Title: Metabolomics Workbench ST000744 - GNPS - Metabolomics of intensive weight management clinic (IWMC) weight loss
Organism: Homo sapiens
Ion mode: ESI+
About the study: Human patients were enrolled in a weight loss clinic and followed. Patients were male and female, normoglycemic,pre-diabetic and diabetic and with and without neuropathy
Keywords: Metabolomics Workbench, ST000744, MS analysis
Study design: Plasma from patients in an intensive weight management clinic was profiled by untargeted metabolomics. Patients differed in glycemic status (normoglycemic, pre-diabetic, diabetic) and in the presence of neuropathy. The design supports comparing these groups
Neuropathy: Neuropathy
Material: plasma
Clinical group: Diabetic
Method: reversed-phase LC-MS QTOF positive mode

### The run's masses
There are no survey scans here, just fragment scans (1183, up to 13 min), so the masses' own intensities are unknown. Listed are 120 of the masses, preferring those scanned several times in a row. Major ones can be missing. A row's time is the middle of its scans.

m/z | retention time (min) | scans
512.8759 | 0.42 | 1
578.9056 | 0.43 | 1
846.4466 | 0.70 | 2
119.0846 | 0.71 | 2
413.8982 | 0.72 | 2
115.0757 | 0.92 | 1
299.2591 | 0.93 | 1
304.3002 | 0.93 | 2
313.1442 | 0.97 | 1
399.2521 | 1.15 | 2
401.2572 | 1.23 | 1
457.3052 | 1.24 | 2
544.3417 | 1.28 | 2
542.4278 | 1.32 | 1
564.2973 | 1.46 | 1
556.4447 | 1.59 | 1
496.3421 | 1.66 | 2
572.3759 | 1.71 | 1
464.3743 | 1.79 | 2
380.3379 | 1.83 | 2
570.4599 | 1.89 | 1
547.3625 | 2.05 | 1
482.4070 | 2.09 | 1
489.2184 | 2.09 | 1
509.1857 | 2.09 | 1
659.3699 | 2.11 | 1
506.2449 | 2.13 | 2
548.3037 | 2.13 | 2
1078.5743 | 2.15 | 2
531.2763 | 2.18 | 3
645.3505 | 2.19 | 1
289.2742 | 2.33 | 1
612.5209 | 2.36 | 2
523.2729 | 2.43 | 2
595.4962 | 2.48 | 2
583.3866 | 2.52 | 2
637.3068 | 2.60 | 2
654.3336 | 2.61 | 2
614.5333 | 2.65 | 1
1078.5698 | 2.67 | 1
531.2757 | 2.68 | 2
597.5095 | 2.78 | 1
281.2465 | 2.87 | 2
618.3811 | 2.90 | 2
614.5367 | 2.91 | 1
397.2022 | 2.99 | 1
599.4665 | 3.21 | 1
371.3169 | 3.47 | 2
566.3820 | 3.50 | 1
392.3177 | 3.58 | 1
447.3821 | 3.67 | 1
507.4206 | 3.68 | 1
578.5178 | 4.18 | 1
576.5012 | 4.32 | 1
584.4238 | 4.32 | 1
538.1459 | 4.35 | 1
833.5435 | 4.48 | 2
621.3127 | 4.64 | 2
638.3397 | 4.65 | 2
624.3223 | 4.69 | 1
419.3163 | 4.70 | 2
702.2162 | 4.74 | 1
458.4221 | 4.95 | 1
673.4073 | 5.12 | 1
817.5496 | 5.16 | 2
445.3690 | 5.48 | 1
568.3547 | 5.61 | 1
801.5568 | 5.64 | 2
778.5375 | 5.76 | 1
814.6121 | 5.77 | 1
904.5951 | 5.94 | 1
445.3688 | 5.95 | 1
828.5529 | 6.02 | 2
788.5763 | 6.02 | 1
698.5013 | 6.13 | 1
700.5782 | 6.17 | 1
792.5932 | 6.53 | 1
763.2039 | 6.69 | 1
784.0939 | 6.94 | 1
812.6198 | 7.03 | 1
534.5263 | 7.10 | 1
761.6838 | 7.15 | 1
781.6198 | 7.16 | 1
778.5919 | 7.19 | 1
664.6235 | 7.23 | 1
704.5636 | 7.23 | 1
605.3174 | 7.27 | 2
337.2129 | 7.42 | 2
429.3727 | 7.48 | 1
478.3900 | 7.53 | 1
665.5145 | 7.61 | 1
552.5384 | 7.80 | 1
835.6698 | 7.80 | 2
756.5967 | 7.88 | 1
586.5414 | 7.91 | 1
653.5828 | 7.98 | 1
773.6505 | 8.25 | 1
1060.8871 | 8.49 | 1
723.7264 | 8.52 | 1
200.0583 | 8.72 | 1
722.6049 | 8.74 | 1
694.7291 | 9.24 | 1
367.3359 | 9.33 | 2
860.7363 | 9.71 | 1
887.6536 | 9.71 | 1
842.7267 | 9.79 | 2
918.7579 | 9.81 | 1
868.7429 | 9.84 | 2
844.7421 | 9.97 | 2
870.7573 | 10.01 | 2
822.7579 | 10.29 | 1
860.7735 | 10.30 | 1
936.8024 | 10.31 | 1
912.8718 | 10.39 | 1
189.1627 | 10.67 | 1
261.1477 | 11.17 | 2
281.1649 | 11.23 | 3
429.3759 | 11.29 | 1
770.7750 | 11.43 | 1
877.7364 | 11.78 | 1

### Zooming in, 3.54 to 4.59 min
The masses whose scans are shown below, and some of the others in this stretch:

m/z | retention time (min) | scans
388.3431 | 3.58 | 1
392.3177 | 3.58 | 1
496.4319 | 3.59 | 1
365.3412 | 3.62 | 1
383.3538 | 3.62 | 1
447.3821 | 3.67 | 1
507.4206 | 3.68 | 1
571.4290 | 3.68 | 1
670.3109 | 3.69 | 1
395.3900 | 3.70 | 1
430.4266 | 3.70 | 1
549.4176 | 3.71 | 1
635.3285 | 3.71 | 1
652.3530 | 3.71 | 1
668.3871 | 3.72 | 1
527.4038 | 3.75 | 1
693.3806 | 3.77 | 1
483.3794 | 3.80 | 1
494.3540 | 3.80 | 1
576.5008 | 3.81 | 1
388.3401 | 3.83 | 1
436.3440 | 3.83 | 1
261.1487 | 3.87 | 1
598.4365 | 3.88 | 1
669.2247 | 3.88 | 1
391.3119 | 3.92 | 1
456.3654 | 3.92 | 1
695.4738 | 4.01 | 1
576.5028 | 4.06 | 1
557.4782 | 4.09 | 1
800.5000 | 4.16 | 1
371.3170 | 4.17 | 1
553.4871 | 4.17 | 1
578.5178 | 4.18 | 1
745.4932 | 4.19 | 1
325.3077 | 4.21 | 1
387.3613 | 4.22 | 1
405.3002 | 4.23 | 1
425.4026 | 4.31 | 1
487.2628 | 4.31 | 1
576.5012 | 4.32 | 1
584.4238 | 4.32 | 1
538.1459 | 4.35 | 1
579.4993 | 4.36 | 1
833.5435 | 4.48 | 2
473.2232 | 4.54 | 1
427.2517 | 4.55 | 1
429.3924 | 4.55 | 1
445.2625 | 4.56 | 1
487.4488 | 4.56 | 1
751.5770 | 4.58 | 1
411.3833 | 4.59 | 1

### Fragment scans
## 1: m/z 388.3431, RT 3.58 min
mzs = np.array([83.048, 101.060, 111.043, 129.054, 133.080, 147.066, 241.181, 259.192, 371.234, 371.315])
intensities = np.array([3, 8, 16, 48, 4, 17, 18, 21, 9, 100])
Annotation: Composition C22H46NO4+; not identified further. Likely class: Fatty Acyls.
Fragment ions: 101.060: C5H9O2+; 111.043: C6H7O2+; 129.054: C6H9O3+; 147.066: C6H11O4+; 371.315: C22H43O4+ loss of NH3

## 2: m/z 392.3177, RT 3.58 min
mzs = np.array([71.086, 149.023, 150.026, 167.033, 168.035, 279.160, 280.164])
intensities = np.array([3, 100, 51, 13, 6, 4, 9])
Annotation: Tentative composition C24H42NO3+. This spectrum alone may not be enough to confirm it.
Fragment ions: 149.023: C8H5O3+

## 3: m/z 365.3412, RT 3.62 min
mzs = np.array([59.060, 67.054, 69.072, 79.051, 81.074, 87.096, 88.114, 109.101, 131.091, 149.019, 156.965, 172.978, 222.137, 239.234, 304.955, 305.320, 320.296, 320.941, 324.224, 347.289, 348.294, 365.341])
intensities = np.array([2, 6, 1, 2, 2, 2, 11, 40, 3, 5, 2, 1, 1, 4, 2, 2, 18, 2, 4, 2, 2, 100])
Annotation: Tentative composition C24H45O2+. Another ion of the same compound would help confirm this.
Fragment ions: 67.054: C5H7+; 109.101: C8H13+; 305.320: C22H41+ loss of C2H4O2; 365.341: precursor

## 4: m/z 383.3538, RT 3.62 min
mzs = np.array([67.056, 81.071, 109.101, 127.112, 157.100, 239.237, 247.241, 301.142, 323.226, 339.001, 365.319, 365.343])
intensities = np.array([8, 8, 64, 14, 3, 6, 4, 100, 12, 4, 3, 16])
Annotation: Tentative composition C24H47O3+.

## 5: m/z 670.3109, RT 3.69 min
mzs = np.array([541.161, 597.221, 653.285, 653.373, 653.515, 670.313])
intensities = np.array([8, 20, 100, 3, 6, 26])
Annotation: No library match. Candidate ion formulas, none certain: C36H45N3NaO8+, score 0.22; C36H43F3N3O6+, score 0.11.

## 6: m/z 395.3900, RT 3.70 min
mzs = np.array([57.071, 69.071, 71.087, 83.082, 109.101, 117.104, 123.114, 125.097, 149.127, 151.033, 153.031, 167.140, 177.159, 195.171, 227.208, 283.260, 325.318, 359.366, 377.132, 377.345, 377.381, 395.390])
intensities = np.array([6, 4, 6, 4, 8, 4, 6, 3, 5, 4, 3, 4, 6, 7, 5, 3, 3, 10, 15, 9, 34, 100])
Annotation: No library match. No confident formula. Neutral losses: 2 H2O to 359.366. Low-mass fragments fit 109.101 C8H13+, 69.071 C5H9+.

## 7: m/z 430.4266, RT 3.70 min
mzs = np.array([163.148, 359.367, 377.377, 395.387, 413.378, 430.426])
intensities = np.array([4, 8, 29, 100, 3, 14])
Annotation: Likely formula C26H52O3 ([M+NH4]+, ion C26H56NO3+). Likely class: Fatty Acyls.
Fragment ions: 359.367: C26H47+; 377.377: C26H49O+ loss of 2 H2O + NH3; 395.387: C26H51O2+ loss of H2O + NH3; 430.426: precursor
Chance of each structure for C26H52O3 [M+NH4]+: 5% 16-hydroxyhexacosanoic acid, CCCCCCCCCCC(O)CCCCCCCCCCCCCCC(=O)O; 4% 17-hydroxyhexacosanoic acid, CCCCCCCCCC(O)CCCCCCCCCCCCCCCC(=O)O; 4% 15-hydroxyhexacosanoic acid, CCCCCCCCCCCC(O)CCCCCCCCCCCCCC(=O)O; 4% 14-hydroxyhexacosanoic acid, CCCCCCCCCCCCC(O)CCCCCCCCCCCCC(=O)O; 4% 20-hydroxyhexacosanoic acid, CCCCCCC(O)CCCCCCCCCCCCCCCCCCC(=O)O; 79% none of these

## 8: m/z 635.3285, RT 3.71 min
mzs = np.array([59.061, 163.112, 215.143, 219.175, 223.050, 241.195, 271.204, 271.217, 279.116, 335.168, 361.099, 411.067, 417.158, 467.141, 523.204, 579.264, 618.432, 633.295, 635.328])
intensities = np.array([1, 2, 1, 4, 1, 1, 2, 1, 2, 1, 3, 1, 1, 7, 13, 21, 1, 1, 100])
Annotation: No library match. No confident formula. Neutral losses: C4H8 to 579.264. Low-mass fragments fit 163.112 C11H15O+, 59.061 C2H7N2+.

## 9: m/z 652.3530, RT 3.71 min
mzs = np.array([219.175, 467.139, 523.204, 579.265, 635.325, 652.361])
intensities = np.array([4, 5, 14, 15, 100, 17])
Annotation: Tentative composition C34H56NO7P2+.
Fragment ions: 219.175: C15H23O+; 467.139: C22H29O7P2+; 523.204: C26H37O7P2+; 579.265: C30H45O7P2+ loss of C4H11N; 635.325: C34H53O7P2+ loss of NH3

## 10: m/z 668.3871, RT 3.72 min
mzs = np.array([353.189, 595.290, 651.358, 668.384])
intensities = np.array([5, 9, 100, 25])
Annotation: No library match. Candidate ion formulas, none certain: C44H53ClF2N+, score 0.09. Neutral losses: NH3 to 651.358.

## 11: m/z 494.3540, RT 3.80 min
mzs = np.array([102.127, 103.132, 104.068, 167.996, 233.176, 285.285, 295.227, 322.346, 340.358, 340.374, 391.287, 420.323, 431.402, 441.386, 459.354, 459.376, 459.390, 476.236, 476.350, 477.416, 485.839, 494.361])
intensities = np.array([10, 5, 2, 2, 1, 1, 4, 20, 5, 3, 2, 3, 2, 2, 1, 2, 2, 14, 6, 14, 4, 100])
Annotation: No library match. No confident formula. Low-mass fragments fit 102.127 C6H16N+.

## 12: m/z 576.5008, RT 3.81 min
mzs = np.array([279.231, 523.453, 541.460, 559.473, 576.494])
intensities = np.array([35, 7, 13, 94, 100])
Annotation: Likely formula C36H62O4 ([M+NH4]+, ion C36H66NO4+).
Fragment ions: 279.231: C18H31O2+; 523.453: C36H59O2+ loss of 2 H2O + NH3; 541.460: C36H61O3+ loss of H2O + NH3; 559.473: C36H63O4+ loss of NH3; 576.494: precursor

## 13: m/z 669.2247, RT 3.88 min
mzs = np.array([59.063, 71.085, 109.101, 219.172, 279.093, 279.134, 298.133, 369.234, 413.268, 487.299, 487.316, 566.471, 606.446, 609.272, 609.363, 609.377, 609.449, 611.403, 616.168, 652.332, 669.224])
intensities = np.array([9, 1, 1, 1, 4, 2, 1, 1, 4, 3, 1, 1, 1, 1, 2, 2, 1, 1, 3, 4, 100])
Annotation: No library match. No confident formula. Low-mass fragments fit 109.101 C8H13+, 71.085 C5H11+.

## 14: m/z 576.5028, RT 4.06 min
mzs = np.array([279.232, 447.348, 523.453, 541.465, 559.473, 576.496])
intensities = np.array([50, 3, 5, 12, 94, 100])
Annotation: Likely formula C36H62O4 ([M+NH4]+, ion C36H66NO4+). Likely class: Fatty Acyls.
Fragment ions: 279.232: C18H31O2+; 523.453: C36H59O2+ loss of 2 H2O + NH3; 559.473: C36H63O4+ loss of NH3; 576.496: precursor

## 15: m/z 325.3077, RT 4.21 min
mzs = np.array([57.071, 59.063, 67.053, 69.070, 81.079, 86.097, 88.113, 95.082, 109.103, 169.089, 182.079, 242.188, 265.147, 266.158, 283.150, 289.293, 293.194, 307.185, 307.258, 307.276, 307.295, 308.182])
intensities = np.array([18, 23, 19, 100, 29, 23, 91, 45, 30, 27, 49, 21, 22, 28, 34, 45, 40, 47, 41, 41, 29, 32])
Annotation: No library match. No confident formula. Neutral losses: H2O to 307.295. Low-mass fragments fit 86.097 C5H12N+, 69.070 C5H9+. Often a marker: 86.097 (leucine or isoleucine immonium); isomers are possible.

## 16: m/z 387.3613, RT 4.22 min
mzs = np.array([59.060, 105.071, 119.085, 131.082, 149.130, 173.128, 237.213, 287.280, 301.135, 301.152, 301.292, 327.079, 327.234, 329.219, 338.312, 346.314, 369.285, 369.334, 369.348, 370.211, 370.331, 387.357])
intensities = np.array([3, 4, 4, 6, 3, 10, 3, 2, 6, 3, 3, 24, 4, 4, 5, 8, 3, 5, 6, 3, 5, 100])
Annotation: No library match. No confident formula. Neutral losses: NH3 to 370.331, H2O to 369.348. Low-mass fragments fit 119.085 C9H11+, 105.071 C8H9+, 59.060 C2H7N2+.

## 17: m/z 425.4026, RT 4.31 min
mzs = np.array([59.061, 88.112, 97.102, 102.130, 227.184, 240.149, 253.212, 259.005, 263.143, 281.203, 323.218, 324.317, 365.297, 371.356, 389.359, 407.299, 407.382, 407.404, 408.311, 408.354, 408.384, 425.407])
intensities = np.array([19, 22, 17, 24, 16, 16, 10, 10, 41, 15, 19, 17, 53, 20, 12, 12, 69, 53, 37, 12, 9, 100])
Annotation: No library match. No confident formula. Low-mass fragments fit 97.102 C7H13+, 88.112 C5H14N+, 59.061 C2H7N2+.

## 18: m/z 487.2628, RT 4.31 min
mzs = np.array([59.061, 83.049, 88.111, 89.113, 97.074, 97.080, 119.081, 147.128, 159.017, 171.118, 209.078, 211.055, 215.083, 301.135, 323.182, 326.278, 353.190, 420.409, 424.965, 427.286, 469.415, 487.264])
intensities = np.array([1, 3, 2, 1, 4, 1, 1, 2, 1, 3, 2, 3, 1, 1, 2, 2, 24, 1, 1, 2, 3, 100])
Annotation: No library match. No confident formula. Low-mass fragments fit 171.118 C13H15+, 88.111 C5H14N+.

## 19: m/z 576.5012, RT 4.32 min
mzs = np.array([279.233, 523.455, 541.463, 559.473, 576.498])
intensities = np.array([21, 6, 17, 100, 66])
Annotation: Likely formula C36H62O4 ([M+NH4]+, ion C36H66NO4+).
Fragment ions: 279.233: C18H31O2+; 541.463: C36H61O3+ loss of H2O + NH3; 559.473: C36H63O4+ loss of NH3; 576.498: precursor

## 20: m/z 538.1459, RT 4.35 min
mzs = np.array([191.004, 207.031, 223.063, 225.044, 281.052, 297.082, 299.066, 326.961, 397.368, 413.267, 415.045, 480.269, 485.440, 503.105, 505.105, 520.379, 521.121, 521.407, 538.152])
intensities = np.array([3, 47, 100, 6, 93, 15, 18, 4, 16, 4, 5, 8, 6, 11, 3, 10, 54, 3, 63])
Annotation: Likely siloxane background ion.

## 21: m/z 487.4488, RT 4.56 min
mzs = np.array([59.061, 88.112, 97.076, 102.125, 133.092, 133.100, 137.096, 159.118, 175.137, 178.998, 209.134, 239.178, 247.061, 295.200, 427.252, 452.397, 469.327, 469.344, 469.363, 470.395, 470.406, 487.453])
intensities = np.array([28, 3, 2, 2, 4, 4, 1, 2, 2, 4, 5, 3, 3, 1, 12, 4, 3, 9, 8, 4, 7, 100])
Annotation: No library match. No confident formula. Low-mass fragments fit 97.076 C5H9N2+, 88.112 C5H14N+, 59.061 C2H7N2+.

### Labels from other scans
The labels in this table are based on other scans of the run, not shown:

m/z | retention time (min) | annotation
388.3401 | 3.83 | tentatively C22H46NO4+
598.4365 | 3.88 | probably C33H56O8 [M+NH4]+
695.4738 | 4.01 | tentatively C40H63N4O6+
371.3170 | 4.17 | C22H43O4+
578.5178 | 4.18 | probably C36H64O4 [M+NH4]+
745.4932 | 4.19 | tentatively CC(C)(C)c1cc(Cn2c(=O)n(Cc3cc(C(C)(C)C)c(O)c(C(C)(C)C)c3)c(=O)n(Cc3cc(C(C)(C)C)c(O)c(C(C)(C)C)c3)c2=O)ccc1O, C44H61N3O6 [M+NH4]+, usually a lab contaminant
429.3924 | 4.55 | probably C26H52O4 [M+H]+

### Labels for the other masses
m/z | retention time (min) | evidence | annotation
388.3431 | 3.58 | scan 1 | C22H46NO4+
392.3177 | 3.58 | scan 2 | tentatively C24H42NO3+
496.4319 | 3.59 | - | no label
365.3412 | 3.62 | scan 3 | tentatively C24H45O2+
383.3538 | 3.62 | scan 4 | tentatively C24H47O3+
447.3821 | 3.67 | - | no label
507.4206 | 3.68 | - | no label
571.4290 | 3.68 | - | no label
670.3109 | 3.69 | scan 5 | no label
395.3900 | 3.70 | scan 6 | no label
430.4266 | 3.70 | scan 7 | probably C26H52O3 [M+NH4]+
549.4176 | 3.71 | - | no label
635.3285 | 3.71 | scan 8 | no label
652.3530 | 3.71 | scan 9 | tentatively C34H56NO7P2+
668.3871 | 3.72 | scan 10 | no label
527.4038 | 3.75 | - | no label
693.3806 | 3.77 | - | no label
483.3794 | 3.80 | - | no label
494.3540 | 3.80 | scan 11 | no label
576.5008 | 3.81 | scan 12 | probably C36H62O4 [M+NH4]+
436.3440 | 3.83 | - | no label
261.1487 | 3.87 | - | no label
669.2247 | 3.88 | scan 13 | no label
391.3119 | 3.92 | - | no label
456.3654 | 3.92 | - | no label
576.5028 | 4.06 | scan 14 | probably C36H62O4 [M+NH4]+
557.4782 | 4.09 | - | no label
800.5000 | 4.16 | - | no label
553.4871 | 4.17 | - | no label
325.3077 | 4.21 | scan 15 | no label
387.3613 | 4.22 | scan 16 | no label
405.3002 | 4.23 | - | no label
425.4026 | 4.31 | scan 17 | no label
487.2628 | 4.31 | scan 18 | no label
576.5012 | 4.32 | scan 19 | probably C36H62O4 [M+NH4]+
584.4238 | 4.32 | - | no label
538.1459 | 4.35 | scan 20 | probably a siloxane background ion
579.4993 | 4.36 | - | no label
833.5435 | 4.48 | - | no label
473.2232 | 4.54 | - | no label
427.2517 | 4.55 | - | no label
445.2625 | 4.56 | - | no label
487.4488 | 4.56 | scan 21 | no label
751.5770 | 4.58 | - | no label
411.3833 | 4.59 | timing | probably [M+H-H2O]+ of the molecule that gives 429.3924 (C26H52O4)

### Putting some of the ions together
- At 4.55 min, 2 masses probably come from one molecule, C26H52O4: 429.3924 [M+H]+ and 411.3833 [M+H-H2O]+.